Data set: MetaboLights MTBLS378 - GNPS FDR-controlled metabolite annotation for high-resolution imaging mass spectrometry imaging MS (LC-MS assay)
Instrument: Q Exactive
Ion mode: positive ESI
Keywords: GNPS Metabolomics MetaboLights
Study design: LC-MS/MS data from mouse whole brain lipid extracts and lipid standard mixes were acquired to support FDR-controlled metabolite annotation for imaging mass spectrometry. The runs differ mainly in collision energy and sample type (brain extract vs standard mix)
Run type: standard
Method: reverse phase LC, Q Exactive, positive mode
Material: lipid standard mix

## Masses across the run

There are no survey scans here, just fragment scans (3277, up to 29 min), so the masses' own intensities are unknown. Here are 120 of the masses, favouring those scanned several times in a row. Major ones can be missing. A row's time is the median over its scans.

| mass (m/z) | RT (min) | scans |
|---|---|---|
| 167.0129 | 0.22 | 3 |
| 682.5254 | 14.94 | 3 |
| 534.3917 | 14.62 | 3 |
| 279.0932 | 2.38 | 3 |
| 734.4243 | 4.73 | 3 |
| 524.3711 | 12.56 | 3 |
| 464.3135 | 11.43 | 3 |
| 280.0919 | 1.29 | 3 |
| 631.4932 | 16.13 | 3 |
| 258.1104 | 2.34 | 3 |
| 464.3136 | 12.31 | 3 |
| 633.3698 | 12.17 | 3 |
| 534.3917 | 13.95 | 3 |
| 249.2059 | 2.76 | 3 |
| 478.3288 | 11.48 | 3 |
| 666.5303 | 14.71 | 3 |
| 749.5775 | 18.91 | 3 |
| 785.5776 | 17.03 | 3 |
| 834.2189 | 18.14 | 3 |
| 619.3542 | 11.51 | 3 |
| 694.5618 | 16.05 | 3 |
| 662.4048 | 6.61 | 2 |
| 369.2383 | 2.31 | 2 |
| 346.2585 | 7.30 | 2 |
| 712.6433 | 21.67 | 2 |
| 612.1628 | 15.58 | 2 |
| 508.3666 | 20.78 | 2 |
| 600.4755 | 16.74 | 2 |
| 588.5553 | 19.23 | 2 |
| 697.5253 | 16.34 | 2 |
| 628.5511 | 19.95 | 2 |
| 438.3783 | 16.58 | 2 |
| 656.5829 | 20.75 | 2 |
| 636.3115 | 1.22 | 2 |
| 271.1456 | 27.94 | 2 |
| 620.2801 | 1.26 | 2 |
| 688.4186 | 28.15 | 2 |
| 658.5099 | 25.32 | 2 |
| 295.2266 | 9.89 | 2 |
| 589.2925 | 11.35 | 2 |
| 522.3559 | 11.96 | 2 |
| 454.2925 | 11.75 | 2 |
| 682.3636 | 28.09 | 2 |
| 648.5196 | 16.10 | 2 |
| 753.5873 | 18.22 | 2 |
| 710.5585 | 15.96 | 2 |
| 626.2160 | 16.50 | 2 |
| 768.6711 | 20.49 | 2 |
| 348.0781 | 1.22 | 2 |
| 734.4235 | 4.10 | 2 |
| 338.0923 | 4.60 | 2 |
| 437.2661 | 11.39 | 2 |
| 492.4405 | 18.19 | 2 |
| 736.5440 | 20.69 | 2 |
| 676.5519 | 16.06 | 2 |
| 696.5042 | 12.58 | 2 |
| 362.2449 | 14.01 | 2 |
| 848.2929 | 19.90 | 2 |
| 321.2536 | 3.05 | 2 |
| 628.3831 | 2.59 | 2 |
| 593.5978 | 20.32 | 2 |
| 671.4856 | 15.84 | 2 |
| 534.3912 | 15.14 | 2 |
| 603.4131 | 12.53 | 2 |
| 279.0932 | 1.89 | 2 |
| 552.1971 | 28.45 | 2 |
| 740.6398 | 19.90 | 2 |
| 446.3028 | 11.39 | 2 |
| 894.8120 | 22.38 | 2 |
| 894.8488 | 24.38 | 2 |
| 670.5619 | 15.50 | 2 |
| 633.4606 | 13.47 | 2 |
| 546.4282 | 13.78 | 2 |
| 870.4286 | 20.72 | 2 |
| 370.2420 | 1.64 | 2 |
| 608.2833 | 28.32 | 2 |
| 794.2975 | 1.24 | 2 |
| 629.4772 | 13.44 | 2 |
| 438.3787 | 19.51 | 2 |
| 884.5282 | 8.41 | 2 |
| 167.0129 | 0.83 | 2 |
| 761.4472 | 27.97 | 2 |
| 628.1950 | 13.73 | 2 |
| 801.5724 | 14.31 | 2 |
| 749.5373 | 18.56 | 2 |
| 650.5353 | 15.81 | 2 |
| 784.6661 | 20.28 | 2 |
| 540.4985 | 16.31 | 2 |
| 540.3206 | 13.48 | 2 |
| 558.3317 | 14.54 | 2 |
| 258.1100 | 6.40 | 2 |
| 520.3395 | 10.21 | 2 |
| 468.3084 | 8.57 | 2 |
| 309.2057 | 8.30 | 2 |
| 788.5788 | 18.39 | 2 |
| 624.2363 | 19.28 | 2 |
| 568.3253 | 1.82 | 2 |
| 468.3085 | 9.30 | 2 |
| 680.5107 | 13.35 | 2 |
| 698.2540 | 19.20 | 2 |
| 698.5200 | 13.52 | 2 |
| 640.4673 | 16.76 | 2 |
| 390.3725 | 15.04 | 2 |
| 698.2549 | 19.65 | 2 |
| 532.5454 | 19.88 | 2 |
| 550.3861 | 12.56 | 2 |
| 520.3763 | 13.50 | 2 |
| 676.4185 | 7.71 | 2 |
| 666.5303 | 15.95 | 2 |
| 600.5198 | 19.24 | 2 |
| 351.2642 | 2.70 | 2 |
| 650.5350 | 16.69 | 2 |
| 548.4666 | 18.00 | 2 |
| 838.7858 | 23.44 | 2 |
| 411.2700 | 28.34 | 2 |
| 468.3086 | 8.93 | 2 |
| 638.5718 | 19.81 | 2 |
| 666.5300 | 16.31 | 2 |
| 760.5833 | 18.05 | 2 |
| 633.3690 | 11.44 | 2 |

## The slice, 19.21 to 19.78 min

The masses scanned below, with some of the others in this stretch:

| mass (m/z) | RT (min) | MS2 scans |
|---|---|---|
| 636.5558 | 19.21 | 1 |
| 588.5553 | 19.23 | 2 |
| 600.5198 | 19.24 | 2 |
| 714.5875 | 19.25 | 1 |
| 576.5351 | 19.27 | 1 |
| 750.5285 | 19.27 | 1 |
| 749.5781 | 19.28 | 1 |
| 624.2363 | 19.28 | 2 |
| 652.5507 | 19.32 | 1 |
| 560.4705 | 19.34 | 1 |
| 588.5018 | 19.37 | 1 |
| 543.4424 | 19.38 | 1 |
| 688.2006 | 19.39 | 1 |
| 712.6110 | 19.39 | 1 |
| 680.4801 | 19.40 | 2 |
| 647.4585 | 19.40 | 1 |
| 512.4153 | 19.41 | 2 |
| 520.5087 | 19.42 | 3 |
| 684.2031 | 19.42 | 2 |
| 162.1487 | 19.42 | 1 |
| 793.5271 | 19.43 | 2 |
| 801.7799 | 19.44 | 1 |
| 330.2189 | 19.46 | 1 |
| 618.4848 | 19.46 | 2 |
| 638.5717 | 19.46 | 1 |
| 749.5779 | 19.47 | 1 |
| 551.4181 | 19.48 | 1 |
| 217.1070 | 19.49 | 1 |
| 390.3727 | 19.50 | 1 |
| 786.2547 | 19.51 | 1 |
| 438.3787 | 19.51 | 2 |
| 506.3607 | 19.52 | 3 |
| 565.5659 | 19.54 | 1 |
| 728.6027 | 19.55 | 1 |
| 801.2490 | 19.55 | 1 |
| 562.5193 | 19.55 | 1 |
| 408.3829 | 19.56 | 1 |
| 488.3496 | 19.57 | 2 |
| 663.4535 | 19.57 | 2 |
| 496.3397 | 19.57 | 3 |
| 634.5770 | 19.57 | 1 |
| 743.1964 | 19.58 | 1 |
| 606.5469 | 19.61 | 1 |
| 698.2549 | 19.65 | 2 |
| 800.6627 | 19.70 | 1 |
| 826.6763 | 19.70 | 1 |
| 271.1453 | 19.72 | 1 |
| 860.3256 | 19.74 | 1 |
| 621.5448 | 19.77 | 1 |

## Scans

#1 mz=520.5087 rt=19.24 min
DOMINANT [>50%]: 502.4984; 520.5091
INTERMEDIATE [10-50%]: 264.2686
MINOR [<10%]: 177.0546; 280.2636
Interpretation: Composition C34H66NO2+; not identified further.
Peak assignments: 264.2686 C18H34N+; 280.2636 C18H34NO+; 502.4984 C34H64NO+ loss of H2O; 520.5091 C34H66NO2+ (precursor)

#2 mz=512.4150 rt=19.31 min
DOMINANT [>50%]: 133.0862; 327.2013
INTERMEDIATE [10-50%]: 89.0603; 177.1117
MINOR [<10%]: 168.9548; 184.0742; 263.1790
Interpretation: Ion C26H58NO8+, likely [M+NH4]+ of C26H54O8; structure open.
Ranked candidates for C26H54O8 [M+NH4]+: Dodecylheptaglycol, CCCCCCCCCCCCOCCOCCOCCOCCOCCOCCOCCO 13%; CCCCCCCCCCC(C)OCCOCCOCCOCCOCCOCCOCCO (in silico) 7%; CCCCCCCC(CCCC)OCCOCCOCCOCCOCCOCCOCCO 6%; not listed 74%
Peak assignments: 89.0603 C4H9O2+; 133.0862 C6H13O3+; 177.1117 C8H17O4+; 327.2013 C14H31O8+

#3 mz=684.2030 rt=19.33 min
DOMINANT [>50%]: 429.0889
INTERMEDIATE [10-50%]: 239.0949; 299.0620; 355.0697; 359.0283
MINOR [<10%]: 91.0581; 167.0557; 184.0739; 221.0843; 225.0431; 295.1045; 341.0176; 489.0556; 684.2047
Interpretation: Reads as siloxane background ion.

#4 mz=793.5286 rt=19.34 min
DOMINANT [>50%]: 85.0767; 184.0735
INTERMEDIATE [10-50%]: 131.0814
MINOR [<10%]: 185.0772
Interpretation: Low-mass fragments fit 131.0814 C5H11N2O2+, 85.0767 C4H9N2+.

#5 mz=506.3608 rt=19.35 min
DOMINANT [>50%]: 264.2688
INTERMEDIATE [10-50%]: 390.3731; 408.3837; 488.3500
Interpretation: Likely the lipid CerP 26:1;O2 (C26H52NO6P, [M+H]+).
Peak assignments: 264.2688 C18H34N+; 408.3837 C26H50NO2+ loss of H3PO4; 488.3500 C26H51NO5P+ loss of H2O

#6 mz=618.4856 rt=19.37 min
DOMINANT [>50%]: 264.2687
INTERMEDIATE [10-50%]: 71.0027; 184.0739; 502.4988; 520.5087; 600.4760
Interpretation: Likely the lipid CerP 34:1;O2 (C34H68NO6P, [M+H]+). This scan alone may not settle the call.
Peak assignments: 264.2687 C18H34N+; 520.5087 C34H66NO2+ loss of H3PO4; 600.4760 C34H67NO5P+ loss of H2O

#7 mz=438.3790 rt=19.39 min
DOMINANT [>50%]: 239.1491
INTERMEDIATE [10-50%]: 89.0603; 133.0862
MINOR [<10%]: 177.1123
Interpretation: Ion C23H52NO6+, likely [M+NH4]+ of C23H48O6; structure open.
Ranked candidates for C23H48O6 [M+NH4]+: 2-[2-[2-[2-(2-tridecoxyethoxy)ethoxy]ethoxy]ethoxy]ethanol, CCCCCCCCCCCCCOCCOCCOCCOCCOCCO 20%; CCCCCCCCCCCC(C)OCCOCCOCCOCCOCCO (in silico) 11%; not listed 69%
Peak assignments: 239.1491 C10H23O6+

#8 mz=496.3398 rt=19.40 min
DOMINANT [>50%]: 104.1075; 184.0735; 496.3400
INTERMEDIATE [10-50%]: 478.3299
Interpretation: LPC 16:0, C24H50NO7P, [M+H]+; lysophosphatidylcholine by its class-specific fragments. Branching and the place of the chain on the backbone are not determined.
Peak assignments: 104.1075 C5H14NO+; 478.3299 C24H49NO6P+ loss of H2O; 496.3400 C24H51NO7P+ (precursor)

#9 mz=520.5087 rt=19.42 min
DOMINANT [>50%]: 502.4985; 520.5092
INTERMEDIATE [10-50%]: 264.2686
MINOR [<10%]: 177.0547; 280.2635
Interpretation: Composition C34H66NO2+; not identified further.
Peak assignments: 264.2686 C18H34N+; 280.2635 C18H34NO+; 502.4985 C34H64NO+ loss of H2O; 520.5092 C34H66NO2+ (precursor)

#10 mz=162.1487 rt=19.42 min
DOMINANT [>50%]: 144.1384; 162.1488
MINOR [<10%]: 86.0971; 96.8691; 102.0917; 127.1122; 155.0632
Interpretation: Composition C8H20NO2+; not identified further.
Peak assignments: 86.0971 C5H12N+ loss of C3H8O2; 102.0917 C5H12NO+ loss of C3H8O; 127.1122 C8H15O+ loss of H2O + NH3; 144.1384 C8H18NO+ loss of H2O; 162.1488 C8H20NO2+ (precursor)

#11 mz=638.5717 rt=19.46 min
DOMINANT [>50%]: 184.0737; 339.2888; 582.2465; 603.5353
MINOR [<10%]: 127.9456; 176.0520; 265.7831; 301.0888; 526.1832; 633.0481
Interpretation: Lipid: DG 18:1_18:1 (C39H72O5, [M+NH4]+). Double-bond positions are not determined.
Peak assignments: 603.5353 C39H71O4+ loss of H2O + NH3

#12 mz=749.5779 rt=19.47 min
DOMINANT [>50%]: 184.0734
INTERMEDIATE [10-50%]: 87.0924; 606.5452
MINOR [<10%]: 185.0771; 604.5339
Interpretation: Ranked ion formulas (unconfirmed): C40H82N2O8P+, score 0.10. Low-mass fragments fit 87.0924 C4H11N2+.

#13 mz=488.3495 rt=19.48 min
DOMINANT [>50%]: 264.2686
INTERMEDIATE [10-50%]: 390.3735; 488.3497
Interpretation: Likely the lipid CerP 26:1;O2 (C26H52NO6P, [M+H-H2O]+).
Peak assignments: 264.2686 C18H34N+; 390.3735 C26H48NO+ loss of H3PO4; 488.3497 C26H51NO5P+ (precursor)

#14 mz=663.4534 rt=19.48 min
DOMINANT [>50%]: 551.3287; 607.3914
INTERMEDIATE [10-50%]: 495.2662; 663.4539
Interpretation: Likely Tris(2,4-di-tert-butylphenyl)phosphate, CC(C)(C)c1ccc(OP(=O)(Oc2ccc(C(C)(C)C)cc2C(C)(C)C)Oc2ccc(C(C)(C)C)cc2C(C)(C)C)c(C(C)(C)C)c1 (C42H63O4P, [M+H]+).
Ranked candidates for C42H63O4P [M+H]+: Tris(2,4-di-tert-butylphenyl)phosphate, CC(C)(C)c1ccc(OP(=O)(Oc2ccc(C(C)(C)C)cc2C(C)(C)C)Oc2ccc(C(C)(C)C)cc2C(C)(C)C)c(C(C)(C)C)c1 78%; not listed 22%
Peak assignments: 495.2662 C30H40O4P+; 551.3287 C34H48O4P+; 607.3914 C38H56O4P+ loss of C4H8; 663.4539 C42H64O4P+ (precursor)

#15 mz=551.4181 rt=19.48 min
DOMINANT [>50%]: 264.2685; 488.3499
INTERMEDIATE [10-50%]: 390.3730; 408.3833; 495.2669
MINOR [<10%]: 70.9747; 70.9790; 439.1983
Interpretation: Ion formula probably C28H60N2O6P+.
Peak assignments: 264.2685 C18H34N+; 390.3730 C26H48NO+; 408.3833 C26H50NO2+; 488.3499 C26H51NO5P+

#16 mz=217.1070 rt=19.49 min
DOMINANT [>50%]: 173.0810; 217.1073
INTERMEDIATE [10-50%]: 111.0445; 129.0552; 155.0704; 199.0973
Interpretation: Tentatively Lactone G (AA-DEG), O=C1CCCCC(=O)OCCOCCO1 (C10H16O5, [M+H]+). This scan alone may not settle the call.
Ranked candidates for C10H16O5 [M+H]+: Lactone G (AA-DEG), O=C1CCCCC(=O)OCCOCCO1 58%; not listed 42%
Peak assignments: 111.0445 C6H7O2+; 129.0552 C6H9O3+ loss of C4H8O2; 155.0704 C8H11O3+ loss of C2H6O2; 173.0810 C8H13O4+ loss of C2H4O; 199.0973 C10H15O4+ loss of H2O; 217.1073 C10H17O5+ (precursor)

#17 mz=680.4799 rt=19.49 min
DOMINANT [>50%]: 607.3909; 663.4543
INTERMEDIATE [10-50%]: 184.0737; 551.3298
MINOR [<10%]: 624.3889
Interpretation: Ranked ion formulas (unconfirmed): C42H67NO4P+, score 0.82. If C42H67NO4P+: fragments: 663.4543 C42H64O4P+, 607.3909 C38H56O4P+, 551.3298 C34H48O4P+. Neutral losses: NH3 to 663.4543.

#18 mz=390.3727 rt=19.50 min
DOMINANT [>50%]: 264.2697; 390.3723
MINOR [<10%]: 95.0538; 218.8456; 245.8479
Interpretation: Composition C26H48NO+; not identified further. May be an in-source fragment.
Peak assignments: 264.2697 C18H34N+; 390.3723 C26H48NO+ (precursor)

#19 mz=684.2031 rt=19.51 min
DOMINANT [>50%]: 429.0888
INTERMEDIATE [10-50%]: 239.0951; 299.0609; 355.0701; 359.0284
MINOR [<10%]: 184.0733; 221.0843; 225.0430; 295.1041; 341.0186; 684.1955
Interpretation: Reads as siloxane background ion.

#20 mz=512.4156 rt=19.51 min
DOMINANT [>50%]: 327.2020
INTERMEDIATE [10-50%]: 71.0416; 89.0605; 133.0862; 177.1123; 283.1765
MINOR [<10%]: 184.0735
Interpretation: Ion C26H58NO8+, likely [M+NH4]+ of C26H54O8; structure open. Class: Organooxygen compounds.
Ranked candidates for C26H54O8 [M+NH4]+: Dodecylheptaglycol, CCCCCCCCCCCCOCCOCCOCCOCCOCCOCCOCCO 13%; CCCCCCCCCCC(C)OCCOCCOCCOCCOCCOCCOCCO (in silico) 7%; CCCCCCCC(CCCC)OCCOCCOCCOCCOCCOCCOCCO 6%; not listed 74%
Peak assignments: 89.0605 C4H9O2+; 133.0862 C6H13O3+; 177.1123 C8H17O4+; 283.1765 C12H27O7+; 327.2020 C14H31O8+

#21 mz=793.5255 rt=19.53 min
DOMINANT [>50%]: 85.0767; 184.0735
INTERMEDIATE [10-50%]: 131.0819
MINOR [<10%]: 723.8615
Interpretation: Low-mass fragments fit 131.0819 C5H11N2O2+, 85.0767 C4H9N2+.

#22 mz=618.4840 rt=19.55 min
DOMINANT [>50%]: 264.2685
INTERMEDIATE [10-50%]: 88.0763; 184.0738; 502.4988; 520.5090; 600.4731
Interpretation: Likely the lipid CerP 34:1;O2 (C34H68NO6P, [M+H]+).
Peak assignments: 88.0763 C4H10NO+; 264.2685 C18H34N+; 520.5090 C34H66NO2+ loss of H3PO4

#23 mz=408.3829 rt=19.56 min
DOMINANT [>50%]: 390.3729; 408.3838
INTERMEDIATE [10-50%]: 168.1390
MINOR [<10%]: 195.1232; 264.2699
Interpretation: Composition C26H50NO2+; not identified further.
Peak assignments: 168.1390 C10H18NO+; 264.2699 C18H34N+; 390.3729 C26H48NO+ loss of H2O; 408.3838 C26H50NO2+ (precursor)

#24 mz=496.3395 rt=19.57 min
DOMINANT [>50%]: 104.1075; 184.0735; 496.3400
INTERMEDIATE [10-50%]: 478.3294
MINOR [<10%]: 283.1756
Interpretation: Lipid: LPC 16:0 (C24H50NO7P, [M+H]+). Branching and the place of the chain on the backbone are not determined.
Peak assignments: 104.1075 C5H14NO+; 478.3294 C24H49NO6P+ loss of H2O; 496.3400 C24H51NO7P+ (precursor)

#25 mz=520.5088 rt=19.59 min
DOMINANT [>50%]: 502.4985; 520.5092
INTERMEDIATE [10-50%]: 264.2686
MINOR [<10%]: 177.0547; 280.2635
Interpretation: Composition C34H66NO2+; not identified further.
Peak assignments: 264.2686 C18H34N+; 280.2635 C18H34NO+; 502.4985 C34H64NO+ loss of H2O; 520.5092 C34H66NO2+ (precursor)

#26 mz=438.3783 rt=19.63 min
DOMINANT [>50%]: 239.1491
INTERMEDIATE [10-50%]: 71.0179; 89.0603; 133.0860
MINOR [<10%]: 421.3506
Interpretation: Ion C23H52NO6+, likely [M+NH4]+ of C23H48O6; structure open. Class: Organooxygen compounds.
Ranked candidates for C23H48O6 [M+NH4]+: 2-[2-[2-[2-(2-tridecoxyethoxy)ethoxy]ethoxy]ethoxy]ethanol, CCCCCCCCCCCCCOCCOCCOCCOCCOCCO 16%; CCCCCCCCCCCC(C)OCCOCCOCCOCCOCCO (in silico) 8%; CC(C)CC(C)CCCC(C)CCOCCOCCOCCOCCOCCO 3%; not listed 73%
Peak assignments: 239.1491 C10H23O6+

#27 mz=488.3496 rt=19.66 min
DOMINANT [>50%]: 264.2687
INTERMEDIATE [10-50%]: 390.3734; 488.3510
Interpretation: Likely the lipid CerP 26:1;O2 (C26H52NO6P, [M+H-H2O]+).
Peak assignments: 264.2687 C18H34N+; 390.3734 C26H48NO+ loss of H3PO4; 488.3510 C26H51NO5P+ (precursor)

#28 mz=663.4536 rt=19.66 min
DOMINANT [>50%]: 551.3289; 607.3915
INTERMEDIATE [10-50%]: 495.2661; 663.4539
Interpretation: Likely Tris(2,4-di-tert-butylphenyl)phosphate, CC(C)(C)c1ccc(OP(=O)(Oc2ccc(C(C)(C)C)cc2C(C)(C)C)Oc2ccc(C(C)(C)C)cc2C(C)(C)C)c(C(C)(C)C)c1 (C42H63O4P, [M+H]+).
Ranked candidates for C42H63O4P [M+H]+: Tris(2,4-di-tert-butylphenyl)phosphate, CC(C)(C)c1ccc(OP(=O)(Oc2ccc(C(C)(C)C)cc2C(C)(C)C)Oc2ccc(C(C)(C)C)cc2C(C)(C)C)c(C(C)(C)C)c1 78%; not listed 22%
Peak assignments: 495.2661 C30H40O4P+; 551.3289 C34H48O4P+; 607.3915 C38H56O4P+ loss of C4H8; 663.4539 C42H64O4P+ (precursor)

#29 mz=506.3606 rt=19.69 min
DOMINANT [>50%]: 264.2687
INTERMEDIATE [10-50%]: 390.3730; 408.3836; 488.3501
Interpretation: Likely the lipid CerP 26:1;O2 (C26H52NO6P, [M+H]+).
Peak assignments: 264.2687 C18H34N+; 408.3836 C26H50NO2+ loss of H3PO4; 488.3501 C26H51NO5P+ loss of H2O

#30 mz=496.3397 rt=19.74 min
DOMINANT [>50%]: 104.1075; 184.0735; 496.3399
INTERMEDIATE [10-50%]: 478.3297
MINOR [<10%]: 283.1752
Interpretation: Level 3: LPC 16:0 | C24H50NO7P | [M+H]+. The spectrum gives chain length, not branching or attachment site.
Peak assignments: 104.1075 C5H14NO+; 478.3297 C24H49NO6P+ loss of H2O; 496.3399 C24H51NO7P+ (precursor)

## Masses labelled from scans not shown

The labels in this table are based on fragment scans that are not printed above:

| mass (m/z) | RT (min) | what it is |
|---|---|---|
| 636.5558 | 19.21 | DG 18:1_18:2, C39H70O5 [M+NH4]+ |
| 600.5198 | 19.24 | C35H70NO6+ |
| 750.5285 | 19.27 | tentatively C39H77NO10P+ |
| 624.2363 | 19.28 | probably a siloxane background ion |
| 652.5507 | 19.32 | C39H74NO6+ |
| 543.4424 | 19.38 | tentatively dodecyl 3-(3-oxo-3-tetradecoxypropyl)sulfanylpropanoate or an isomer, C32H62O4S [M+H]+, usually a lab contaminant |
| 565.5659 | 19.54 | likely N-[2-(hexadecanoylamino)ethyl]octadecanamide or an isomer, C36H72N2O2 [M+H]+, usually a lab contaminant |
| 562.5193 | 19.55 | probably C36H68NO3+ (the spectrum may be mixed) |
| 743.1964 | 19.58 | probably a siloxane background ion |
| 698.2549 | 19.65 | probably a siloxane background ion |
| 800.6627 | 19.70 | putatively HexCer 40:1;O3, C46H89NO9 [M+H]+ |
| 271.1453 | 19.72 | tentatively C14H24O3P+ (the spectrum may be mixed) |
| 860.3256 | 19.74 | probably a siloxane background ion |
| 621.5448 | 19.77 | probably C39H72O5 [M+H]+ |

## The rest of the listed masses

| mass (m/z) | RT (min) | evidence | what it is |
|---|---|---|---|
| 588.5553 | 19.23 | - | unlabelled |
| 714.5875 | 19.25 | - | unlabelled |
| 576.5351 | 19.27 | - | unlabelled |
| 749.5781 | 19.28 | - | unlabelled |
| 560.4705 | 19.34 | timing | probably [M+NH4]+ of the molecule that gives 543.4424 (C32H62O4S), usually a lab contaminant |
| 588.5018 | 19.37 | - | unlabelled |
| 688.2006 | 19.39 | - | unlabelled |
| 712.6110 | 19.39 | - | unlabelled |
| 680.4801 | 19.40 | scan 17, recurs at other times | unlabelled (perhaps background, or a peak's tail) |
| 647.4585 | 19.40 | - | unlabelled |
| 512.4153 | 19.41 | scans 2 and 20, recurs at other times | probably C26H54O8 [M+NH4]+ (perhaps background, or a peak's tail) |
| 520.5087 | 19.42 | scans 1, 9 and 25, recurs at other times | C34H66NO2+ (perhaps background, or a peak's tail) |
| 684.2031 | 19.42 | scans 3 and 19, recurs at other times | probably a siloxane background ion (perhaps background, or a peak's tail) |
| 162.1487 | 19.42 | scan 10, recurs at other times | C8H20NO2+ (perhaps background, or a peak's tail) |
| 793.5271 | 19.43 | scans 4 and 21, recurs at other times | unlabelled (perhaps background, or a peak's tail) |
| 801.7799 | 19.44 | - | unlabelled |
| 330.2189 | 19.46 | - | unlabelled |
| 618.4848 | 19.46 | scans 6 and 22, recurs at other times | likely CerP 34:1;O2, C34H68NO6P [M+H]+ (perhaps background, or a peak's tail) |
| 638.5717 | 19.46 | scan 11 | DG 18:1_18:1, C39H72O5 [M+NH4]+ |
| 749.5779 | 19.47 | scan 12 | unlabelled |
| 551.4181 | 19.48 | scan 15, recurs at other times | tentatively C28H60N2O6P+ (perhaps background, or a peak's tail) |
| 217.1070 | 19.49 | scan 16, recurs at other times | tentatively Lactone G (AA-DEG), C10H16O5 [M+H]+, usually a lab contaminant (perhaps background, or a peak's tail) |
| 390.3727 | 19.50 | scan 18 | C26H48NO+ |
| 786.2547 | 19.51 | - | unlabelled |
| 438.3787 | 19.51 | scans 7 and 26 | probably C23H48O6 [M+NH4]+ |
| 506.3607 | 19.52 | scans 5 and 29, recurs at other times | likely CerP 26:1;O2, C26H52NO6P [M+H]+, often an added standard (perhaps background, or a peak's tail) |
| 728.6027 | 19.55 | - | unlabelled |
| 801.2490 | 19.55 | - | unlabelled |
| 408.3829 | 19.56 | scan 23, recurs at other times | C26H50NO2+ (perhaps background, or a peak's tail) |
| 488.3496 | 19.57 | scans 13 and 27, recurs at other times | likely CerP 26:1;O2, C26H52NO6P [M+H-H2O]+, often an added standard (perhaps background, or a peak's tail) |
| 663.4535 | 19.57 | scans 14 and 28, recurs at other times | likely Tris(2,4-di-tert-butylphenyl)phosphate, C42H63O4P [M+H]+, usually a lab contaminant (perhaps background, or a peak's tail) |
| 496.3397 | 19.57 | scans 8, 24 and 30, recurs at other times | LPC 16:0, C24H50NO7P [M+H]+ (perhaps background, or a peak's tail) |
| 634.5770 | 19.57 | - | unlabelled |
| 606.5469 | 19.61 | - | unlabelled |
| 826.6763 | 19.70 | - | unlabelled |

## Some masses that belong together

- At 19.38 min, 2 masses probably come from one molecule, tentatively dodecyl 3-(3-oxo-3-tetradecoxypropyl)sulfanylpropanoate or an isomer (C32H62O4S), usually a lab contaminant: 543.4424 [M+H]+ and 560.4705 [M+NH4]+.